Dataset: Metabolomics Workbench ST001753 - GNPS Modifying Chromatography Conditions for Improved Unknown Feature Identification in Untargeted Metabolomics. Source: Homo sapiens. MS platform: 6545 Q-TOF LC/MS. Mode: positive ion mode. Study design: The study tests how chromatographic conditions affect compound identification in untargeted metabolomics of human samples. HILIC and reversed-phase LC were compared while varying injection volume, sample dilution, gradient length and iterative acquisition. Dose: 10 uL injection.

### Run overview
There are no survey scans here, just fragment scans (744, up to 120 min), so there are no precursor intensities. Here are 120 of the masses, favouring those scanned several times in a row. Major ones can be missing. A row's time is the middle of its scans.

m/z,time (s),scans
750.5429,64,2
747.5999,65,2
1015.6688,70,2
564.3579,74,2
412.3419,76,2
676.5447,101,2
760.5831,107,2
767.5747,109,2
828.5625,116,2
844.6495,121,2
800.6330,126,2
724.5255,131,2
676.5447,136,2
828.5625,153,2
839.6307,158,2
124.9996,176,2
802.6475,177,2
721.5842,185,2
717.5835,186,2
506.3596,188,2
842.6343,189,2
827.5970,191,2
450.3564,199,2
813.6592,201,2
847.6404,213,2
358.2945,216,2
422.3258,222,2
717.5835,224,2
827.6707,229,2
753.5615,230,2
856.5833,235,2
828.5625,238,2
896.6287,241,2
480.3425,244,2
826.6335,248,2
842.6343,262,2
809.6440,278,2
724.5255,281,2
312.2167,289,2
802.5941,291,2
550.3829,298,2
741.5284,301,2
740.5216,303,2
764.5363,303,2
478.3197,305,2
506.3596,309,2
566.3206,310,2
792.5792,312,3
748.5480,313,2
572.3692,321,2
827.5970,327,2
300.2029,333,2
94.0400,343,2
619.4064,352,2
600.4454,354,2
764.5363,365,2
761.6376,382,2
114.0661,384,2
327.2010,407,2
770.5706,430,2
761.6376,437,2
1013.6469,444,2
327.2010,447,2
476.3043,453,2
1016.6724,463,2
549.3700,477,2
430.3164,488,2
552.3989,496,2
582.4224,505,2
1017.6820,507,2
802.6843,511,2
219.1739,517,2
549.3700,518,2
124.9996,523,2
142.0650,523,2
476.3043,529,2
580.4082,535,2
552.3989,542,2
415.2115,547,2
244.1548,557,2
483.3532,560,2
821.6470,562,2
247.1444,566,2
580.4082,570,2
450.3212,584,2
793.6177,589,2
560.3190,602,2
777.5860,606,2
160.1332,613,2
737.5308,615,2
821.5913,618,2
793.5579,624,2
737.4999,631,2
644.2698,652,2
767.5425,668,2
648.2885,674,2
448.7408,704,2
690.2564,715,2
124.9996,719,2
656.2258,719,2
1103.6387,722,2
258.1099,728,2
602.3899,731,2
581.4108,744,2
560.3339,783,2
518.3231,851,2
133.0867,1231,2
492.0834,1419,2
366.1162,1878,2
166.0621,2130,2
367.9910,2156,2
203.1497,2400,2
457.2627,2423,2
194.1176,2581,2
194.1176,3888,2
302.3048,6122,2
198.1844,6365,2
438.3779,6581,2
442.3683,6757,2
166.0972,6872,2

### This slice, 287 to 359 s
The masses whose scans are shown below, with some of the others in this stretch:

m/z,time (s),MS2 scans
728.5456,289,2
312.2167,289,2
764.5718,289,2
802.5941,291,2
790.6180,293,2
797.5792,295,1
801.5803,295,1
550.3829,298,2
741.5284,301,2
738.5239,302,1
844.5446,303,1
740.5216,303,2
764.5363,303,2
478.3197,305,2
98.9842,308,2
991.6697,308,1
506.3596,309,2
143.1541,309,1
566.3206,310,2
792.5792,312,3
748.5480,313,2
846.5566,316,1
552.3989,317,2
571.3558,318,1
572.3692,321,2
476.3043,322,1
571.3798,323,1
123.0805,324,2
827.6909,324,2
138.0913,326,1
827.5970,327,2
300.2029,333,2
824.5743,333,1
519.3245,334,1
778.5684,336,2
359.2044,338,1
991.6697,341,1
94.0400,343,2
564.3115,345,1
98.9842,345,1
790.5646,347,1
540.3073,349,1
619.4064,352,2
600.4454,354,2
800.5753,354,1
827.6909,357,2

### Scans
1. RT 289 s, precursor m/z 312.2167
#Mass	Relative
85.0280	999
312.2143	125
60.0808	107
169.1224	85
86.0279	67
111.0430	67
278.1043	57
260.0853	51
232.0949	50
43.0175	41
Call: The ion is C17H30NO4+. Class: Fatty Acyls.
Fragment ions:
  43.0175: C2H3O+
  60.0808: C3H10N+
  85.0280: C4H5O2+
  111.0430: C6H7O2+
  169.1224: C10H17O2+
  312.2143: precursor

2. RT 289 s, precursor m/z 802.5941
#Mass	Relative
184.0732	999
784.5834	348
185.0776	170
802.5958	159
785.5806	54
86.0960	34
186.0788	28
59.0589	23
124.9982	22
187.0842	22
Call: [M+H]+ of PC 36:2;O, C44H84NO9P.
Fragment ions:
  784.5834: C44H83NO8P+ (H2O lost)
  802.5958: precursor

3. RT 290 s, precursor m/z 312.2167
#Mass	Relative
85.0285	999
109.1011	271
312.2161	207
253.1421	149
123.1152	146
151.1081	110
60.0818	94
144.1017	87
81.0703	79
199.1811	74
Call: [M+H]+ of CAR 10:2, C17H29NO4 (rule-based lipid annotation).
Fragment ions:
  60.0818: C3H10N+
  81.0703: C6H9+
  85.0285: C4H5O2+
  109.1011: C8H13+
  144.1017: C7H14NO2+
  253.1421: C14H21O4+ (C3H9N lost)
  312.2161: precursor

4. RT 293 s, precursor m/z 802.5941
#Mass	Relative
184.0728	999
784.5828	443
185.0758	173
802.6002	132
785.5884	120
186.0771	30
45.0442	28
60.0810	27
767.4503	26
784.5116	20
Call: Probably PC 36:2;O, C44H84NO9P, as [M+H]+.
Fragment ions:
  784.5828: C44H83NO8P+ (H2O lost)
  802.6002: precursor

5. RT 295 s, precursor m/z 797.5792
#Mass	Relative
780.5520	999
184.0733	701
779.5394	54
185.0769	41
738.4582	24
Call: Likely formula C44H78NO8P ([M+NH4]+, ion C44H82N2O8P+). Class: Glycerophospholipids.
Fragment ions:
  780.5520: C44H79NO8P+ (NH3 lost)

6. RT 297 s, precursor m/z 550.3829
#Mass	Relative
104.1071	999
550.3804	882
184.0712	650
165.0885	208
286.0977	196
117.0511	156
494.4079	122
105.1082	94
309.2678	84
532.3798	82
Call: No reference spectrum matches. Formula: undetermined. Low-mass fragments fit 104.1071 C5H14NO+. Commonly read as 104.1071 (choline), though other structures fit.

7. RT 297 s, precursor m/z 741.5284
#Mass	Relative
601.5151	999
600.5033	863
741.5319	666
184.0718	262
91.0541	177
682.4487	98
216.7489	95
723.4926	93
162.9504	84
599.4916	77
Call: Best ion formula, uncertain: C41H75NO8P+. Class: Glycerophospholipids. The selected precursor is its M+1 isotope peak.

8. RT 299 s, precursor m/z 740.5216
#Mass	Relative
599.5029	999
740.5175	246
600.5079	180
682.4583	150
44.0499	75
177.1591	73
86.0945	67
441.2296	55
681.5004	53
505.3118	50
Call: Lipid: PE 36:4 (C41H74NO8P, [M+H]+). Sum composition; the individual chains are not resolved.
Fragment ions:
  44.0499: C2H6N+
  599.5029: C39H67O4+
  682.4583: C38H67O8P+•
  740.5175: precursor

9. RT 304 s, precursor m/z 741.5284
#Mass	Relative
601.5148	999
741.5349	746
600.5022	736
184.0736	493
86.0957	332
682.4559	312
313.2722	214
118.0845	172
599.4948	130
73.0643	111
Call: The ion is C41H75NO8P+. Class: Glycerophospholipids. The selected precursor is its M+1 isotope peak.

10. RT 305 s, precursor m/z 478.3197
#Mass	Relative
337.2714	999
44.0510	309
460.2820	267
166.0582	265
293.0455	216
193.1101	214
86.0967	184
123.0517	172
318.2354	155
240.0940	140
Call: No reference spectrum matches. Formula: undetermined. Low-mass fragments fit 86.0967 C5H12N+. Commonly read as 86.0967 (leucine or isoleucine immonium), though other structures fit.

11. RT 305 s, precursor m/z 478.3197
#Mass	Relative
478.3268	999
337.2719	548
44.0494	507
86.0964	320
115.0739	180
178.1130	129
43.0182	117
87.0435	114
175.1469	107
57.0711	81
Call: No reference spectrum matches. Formula: undetermined. Low-mass fragments fit 87.0435 C4H7O2+, 86.0964 C5H12N+, 44.0494 C2H6N+, 43.0182 C2H3O+.

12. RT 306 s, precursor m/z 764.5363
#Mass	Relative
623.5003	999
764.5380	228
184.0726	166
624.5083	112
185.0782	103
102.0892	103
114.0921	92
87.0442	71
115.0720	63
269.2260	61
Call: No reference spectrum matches. Formula: undetermined. Low-mass fragments fit 114.0921 C6H12NO+, 87.0442 C4H7O2+.

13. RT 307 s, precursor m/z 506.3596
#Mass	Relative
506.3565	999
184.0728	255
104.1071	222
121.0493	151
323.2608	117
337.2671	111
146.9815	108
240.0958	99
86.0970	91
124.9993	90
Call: A weak lead: LPC O-18:2, C26H52NO6P, [M+H]+.
Fragment ions:
  86.0970: C5H12N+
  104.1071: C5H14NO+
  124.9993: C2H6O4P+
  323.2608: C23H33N+•
  506.3565: precursor

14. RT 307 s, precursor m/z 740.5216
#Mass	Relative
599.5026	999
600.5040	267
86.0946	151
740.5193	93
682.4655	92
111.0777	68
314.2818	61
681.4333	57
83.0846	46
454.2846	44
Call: Lipid: PE 36:4 (C41H74NO8P, [M+H]+).
Fragment ions:
  83.0846: C6H11+
  599.5026: C39H67O4+
  740.5193: precursor

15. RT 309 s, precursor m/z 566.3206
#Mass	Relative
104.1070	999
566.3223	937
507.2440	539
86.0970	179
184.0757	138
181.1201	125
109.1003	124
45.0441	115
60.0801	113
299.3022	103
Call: Likely formula C28H50NO7P ([M+Na]+, ion C28H50NNaO7P+). Class: Glycerophospholipids.
Fragment ions:
  60.0801: C3H10N+
  86.0970: C5H12N+
  104.1070: C5H14NO+
  109.1003: C8H13+
  181.1201: C9H18NaO2+
  507.2440: C25H41NaO7P+ (C3H9N lost)
  566.3223: precursor

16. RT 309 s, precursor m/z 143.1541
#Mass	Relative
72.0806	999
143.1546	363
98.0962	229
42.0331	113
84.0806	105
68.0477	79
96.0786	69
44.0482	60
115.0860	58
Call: The ion is C8H19N2+.
Fragment ions:
  42.0331: C2H4N+
  44.0482: C2H6N+ (C6H13N lost)
  72.0806: C4H10N+ (C4H9N lost)
  84.0806: C5H10N+ (C3H9N lost)
  98.0962: C6H12N+ (C2H7N lost)
  143.1546: precursor

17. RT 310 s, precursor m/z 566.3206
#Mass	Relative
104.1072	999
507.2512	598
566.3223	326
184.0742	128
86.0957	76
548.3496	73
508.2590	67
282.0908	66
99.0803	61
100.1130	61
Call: Probably LPC 20:4, C28H50NO7P, as [M+Na]+.
Fragment ions:
  86.0957: C5H12N+
  99.0803: C6H11O+
  100.1130: C6H14N+
  104.1072: C5H14NO+
  507.2512: C25H41NaO7P+ (C3H9N lost)
  566.3223: precursor

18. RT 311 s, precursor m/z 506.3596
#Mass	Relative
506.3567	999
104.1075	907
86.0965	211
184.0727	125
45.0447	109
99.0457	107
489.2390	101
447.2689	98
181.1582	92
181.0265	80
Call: Probably LPC O-18:2, C26H52NO6P, as [M+H]+.
Fragment ions:
  86.0965: C5H12N+
  104.1075: C5H14NO+
  181.0265: C5H10O5P+
  181.1582: C12H21O+
  506.3567: precursor

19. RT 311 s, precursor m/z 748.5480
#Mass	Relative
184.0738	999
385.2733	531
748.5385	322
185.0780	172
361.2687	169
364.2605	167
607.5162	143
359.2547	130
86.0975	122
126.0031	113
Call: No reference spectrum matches. Formula: undetermined. Low-mass fragments fit 86.0975 C5H12N+.

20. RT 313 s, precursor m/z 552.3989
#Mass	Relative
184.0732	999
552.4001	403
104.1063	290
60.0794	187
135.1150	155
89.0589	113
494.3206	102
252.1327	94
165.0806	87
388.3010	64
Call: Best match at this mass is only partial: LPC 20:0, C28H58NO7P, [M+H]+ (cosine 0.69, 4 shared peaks). Formula: undetermined. Low-mass fragments fit 104.1063 C5H14NO+, 89.0589 C4H9O2+. Commonly read as 104.1063 (choline), though other structures fit.

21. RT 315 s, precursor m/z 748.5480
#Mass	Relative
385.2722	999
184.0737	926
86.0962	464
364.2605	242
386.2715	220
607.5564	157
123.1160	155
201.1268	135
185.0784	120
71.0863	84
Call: Best ion formula, uncertain: C40H79NO9P+. Class: Glycerophospholipids.
Fragment ions:
  71.0863: C5H11+
  86.0962: C5H12N+
  123.1160: C9H15+
  201.1268: C14H17O+

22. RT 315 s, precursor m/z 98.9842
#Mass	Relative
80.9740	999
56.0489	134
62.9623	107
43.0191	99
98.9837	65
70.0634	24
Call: Best ion formula, uncertain: H4O4P+. Possibly formed in the source.
Fragment ions:
  80.9740: H2O3P+ (H2O lost)
  98.9837: precursor

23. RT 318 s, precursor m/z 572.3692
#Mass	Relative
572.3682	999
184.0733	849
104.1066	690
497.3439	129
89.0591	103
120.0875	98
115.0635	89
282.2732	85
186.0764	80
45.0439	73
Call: Lipid: LPC 22:4 (C30H54NO7P, [M+H]+).
Fragment ions:
  104.1066: C5H14NO+
  572.3682: precursor

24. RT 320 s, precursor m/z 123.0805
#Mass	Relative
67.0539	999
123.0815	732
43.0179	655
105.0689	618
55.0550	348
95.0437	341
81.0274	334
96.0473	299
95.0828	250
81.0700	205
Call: Likely formula C8H10O ([M+H]+, ion C8H11O+).
Fragment ions:
  43.0179: C2H3O+ (C6H8 lost)
  55.0550: C4H7+ (C4H4O lost)
  67.0539: C5H7+ (C3H4O lost)
  81.0700: C6H9+ (C2H2O lost)
  105.0689: C8H9+ (H2O lost)
  123.0815: precursor
Ranked candidates for C8H10O [M+H]+:
  octa-1,4,6-trien-3-one, C=CC(=O)C=CC=CC 0.12
  1,2,3,5-tetrahydropentalen-2-ol, OC1CC2=CCC=C2C1 0.05
  4-ethenylidenecyclohexan-1-one, C=C=C1CCC(=O)CC1 0.04
  3,6-dimethyl-7-oxabicyclo[4.1.0]hepta-1,3-diene, CC1=CCC2(C)OC2=C1 0.03
  other 0.76

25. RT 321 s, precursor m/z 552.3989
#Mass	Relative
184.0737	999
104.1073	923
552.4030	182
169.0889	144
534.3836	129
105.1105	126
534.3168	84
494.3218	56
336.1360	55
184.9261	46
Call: Best ion formula, uncertain: C28H59NO7P+. A better scan would help confirm this.
Fragment ions:
  104.1073: C5H14NO+
  169.0889: C12H11N+•
  494.3218: C24H49NO7P+ (C4H10 lost)
  552.4030: precursor

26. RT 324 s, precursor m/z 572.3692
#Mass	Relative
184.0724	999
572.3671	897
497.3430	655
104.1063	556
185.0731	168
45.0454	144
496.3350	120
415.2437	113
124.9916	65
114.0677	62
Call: Lipid: LPC 22:4 (C30H54NO7P, [M+H]+). The chain is known only by its carbons and double bonds.
Fragment ions:
  104.1063: C5H14NO+
  572.3671: precursor

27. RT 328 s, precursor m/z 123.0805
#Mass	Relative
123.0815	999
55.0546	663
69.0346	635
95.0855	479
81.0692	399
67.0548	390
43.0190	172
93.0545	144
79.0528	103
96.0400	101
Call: The ion is C8H11O+. Class: Organooxygen compounds.
Fragment ions:
  43.0190: C2H3O+ (C6H8 lost)
  55.0546: C4H7+ (C4H4O lost)
  67.0548: C5H7+ (C3H4O lost)
  69.0346: C4H5O+ (C4H6 lost)
  81.0692: C6H9+ (C2H2O lost)
  95.0855: C7H11+ (CO lost)
  123.0815: precursor
Ranked candidates for C8H10O [M+H]+:
  2-Ethylphenol, CCc1ccccc1O 0.30
  oct-2-en-7-yn-4-one, C#CCCC(=O)C=CC 0.04
  other 0.66

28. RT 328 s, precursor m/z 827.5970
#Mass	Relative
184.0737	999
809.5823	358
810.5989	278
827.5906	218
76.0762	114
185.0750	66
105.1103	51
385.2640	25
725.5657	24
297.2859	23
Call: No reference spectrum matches. Formula: undetermined. Precursor loses H2O to 809.5823. Low-mass fragments fit 76.0762 C3H10NO+.

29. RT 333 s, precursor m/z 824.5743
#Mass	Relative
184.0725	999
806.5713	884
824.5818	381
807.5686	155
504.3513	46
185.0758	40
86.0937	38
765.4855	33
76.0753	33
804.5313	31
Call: Probably PC 38:5;O, C46H82NO9P, as [M+H]+.
Fragment ions:
  806.5713: C46H81NO8P+ (H2O lost)
  824.5818: precursor

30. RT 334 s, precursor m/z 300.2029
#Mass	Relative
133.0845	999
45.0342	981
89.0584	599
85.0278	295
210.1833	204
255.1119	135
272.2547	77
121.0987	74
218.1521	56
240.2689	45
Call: The ion is C12H30NO7+.
Fragment ions:
  45.0342: C2H5O+
  85.0278: C4H5O2+
  89.0584: C4H9O2+

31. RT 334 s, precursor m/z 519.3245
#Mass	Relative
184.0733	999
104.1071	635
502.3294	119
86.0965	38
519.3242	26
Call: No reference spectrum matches. Ranked ion formulas (unconfirmed): C29H47N2O4S+ 0.09. Low-mass fragments fit 104.1071 C5H14NO+. Commonly read as 104.1071 (choline), though other structures fit.

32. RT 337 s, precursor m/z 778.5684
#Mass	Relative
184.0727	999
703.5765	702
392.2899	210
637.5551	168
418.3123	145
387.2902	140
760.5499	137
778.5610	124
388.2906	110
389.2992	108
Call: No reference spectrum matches. Formula: undetermined.

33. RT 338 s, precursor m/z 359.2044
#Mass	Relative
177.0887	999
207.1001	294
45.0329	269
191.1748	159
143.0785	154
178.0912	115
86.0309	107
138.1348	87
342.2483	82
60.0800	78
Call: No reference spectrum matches. Formula: undetermined. Low-mass fragments fit 60.0800 C3H10N+, 45.0329 C2H5O+.

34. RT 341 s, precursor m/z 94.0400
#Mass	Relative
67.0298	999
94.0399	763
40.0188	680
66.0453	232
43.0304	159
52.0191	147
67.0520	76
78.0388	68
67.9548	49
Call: Likely formula C4H3N3 ([M+H]+, ion C4H4N3+).
Fragment ions:
  40.0188: C2H2N+ (C2H2N2 lost)
  52.0191: C3H2N+ (CH2N2 lost)
  67.0298: C3H3N2+ (HCN lost)
  94.0399: precursor
Ranked candidates for C4H3N3 [M+H]+:
  1H-imidazole-5-carbonitrile, N#Cc1cnc[nH]1 0.08
  2-(aminomethylidene)propanedinitrile, N#CC(C#N)=CN 0.07
  other 0.85

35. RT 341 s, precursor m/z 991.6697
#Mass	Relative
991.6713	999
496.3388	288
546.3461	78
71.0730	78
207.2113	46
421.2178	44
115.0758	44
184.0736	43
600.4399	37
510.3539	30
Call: A weak lead: LPC 16:0, C24H50NO7P, [2M+H]+. This ion alone may not settle the call.
Fragment ions:
  115.0758: C6H11O2+
  207.2113: C15H27+
  991.6713: precursor

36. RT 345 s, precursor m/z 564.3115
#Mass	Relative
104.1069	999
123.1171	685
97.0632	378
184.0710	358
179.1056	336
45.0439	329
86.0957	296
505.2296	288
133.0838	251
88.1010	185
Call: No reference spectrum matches. Formula: undetermined. Low-mass fragments fit 123.1171 C9H15+, 104.1069 C5H14NO+, 86.0957 C5H12N+. Commonly read as 104.1069 (choline), though other structures fit.

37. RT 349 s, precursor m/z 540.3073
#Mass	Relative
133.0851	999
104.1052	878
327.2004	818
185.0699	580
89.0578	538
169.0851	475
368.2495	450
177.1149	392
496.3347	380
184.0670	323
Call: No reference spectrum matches. Formula: undetermined.

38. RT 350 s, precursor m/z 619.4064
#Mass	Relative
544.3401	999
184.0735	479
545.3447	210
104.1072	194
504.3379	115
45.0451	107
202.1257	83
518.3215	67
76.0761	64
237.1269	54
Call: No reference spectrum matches. Formula: undetermined. Low-mass fragments fit 104.1072 C5H14NO+, 76.0761 C3H10NO+. Commonly read as 104.1072 (choline), though other structures fit.

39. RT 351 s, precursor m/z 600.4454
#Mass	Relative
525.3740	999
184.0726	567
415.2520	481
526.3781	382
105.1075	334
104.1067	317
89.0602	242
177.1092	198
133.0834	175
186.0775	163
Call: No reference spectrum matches. Formula: undetermined. Low-mass fragments fit 104.1067 C5H14NO+, 89.0602 C4H9O2+. Commonly read as 104.1067 (choline), 89.0602 (polyethylene glycol unit), though other structures fit.

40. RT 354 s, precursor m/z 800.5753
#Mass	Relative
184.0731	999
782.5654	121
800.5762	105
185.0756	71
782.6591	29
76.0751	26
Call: Probably PC 36:3;O, C44H82NO9P, as [M+H]+.
Fragment ions:
  782.5654: C44H81NO8P+ (H2O lost)
  800.5762: precursor

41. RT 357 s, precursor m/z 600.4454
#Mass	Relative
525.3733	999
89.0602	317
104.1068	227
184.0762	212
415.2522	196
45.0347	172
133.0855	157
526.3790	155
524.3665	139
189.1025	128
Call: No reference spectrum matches. Formula: undetermined. Low-mass fragments fit 104.1068 C5H14NO+, 89.0602 C4H9O2+, 45.0347 C2H5O+. Commonly read as 104.1068 (choline), 89.0602 (polyethylene glycol unit), though other structures fit.

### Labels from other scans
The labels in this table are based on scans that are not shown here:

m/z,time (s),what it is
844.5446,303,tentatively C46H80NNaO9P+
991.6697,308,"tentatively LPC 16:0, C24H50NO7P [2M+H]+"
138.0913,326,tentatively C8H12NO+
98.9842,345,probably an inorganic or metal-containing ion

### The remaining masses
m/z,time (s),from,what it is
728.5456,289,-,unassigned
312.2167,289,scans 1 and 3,"CAR 10:2, C17H29NO4 [M+H]+"
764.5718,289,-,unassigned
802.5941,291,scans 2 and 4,"PC 36:2;O, C44H84NO9P [M+H]+"
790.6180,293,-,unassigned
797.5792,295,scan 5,probably C44H78NO8P [M+NH4]+
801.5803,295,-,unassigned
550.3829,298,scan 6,unassigned
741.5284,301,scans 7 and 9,perhaps an isotope peak of C41H75NO8P+
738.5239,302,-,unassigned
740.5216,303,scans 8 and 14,"PE 36:4, C41H74NO8P [M+H]+"
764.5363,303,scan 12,unassigned
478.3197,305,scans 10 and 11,unassigned
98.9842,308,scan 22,tentatively H4O4P+
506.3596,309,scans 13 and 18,"likely LPC O-18:2, C26H52NO6P [M+H]+"
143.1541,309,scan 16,C8H19N2+
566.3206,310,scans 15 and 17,"likely LPC 20:4, C28H50NO7P [M+Na]+"
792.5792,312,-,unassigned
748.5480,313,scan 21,tentatively C40H79NO9P+
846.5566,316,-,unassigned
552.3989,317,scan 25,tentatively C28H59NO7P+
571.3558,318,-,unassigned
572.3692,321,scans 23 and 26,"LPC 22:4, C30H54NO7P [M+H]+"
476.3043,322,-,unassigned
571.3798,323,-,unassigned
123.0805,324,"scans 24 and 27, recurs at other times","probably C8H10O [M+H]+ (perhaps background, or a peak's tail)"
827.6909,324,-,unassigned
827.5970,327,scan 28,unassigned
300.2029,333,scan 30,C12H30NO7+
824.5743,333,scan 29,"likely PC 38:5;O, C46H82NO9P [M+H]+"
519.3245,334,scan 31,unassigned
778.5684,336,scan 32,unassigned
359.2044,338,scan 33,unassigned
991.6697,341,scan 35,"tentatively LPC 16:0, C24H50NO7P [2M+H]+"
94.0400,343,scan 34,probably C4H3N3 [M+H]+
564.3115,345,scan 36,unassigned
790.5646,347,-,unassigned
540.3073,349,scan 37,unassigned
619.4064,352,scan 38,unassigned
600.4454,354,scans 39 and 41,unassigned
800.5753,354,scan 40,"likely PC 36:3;O, C44H82NO9P [M+H]+"
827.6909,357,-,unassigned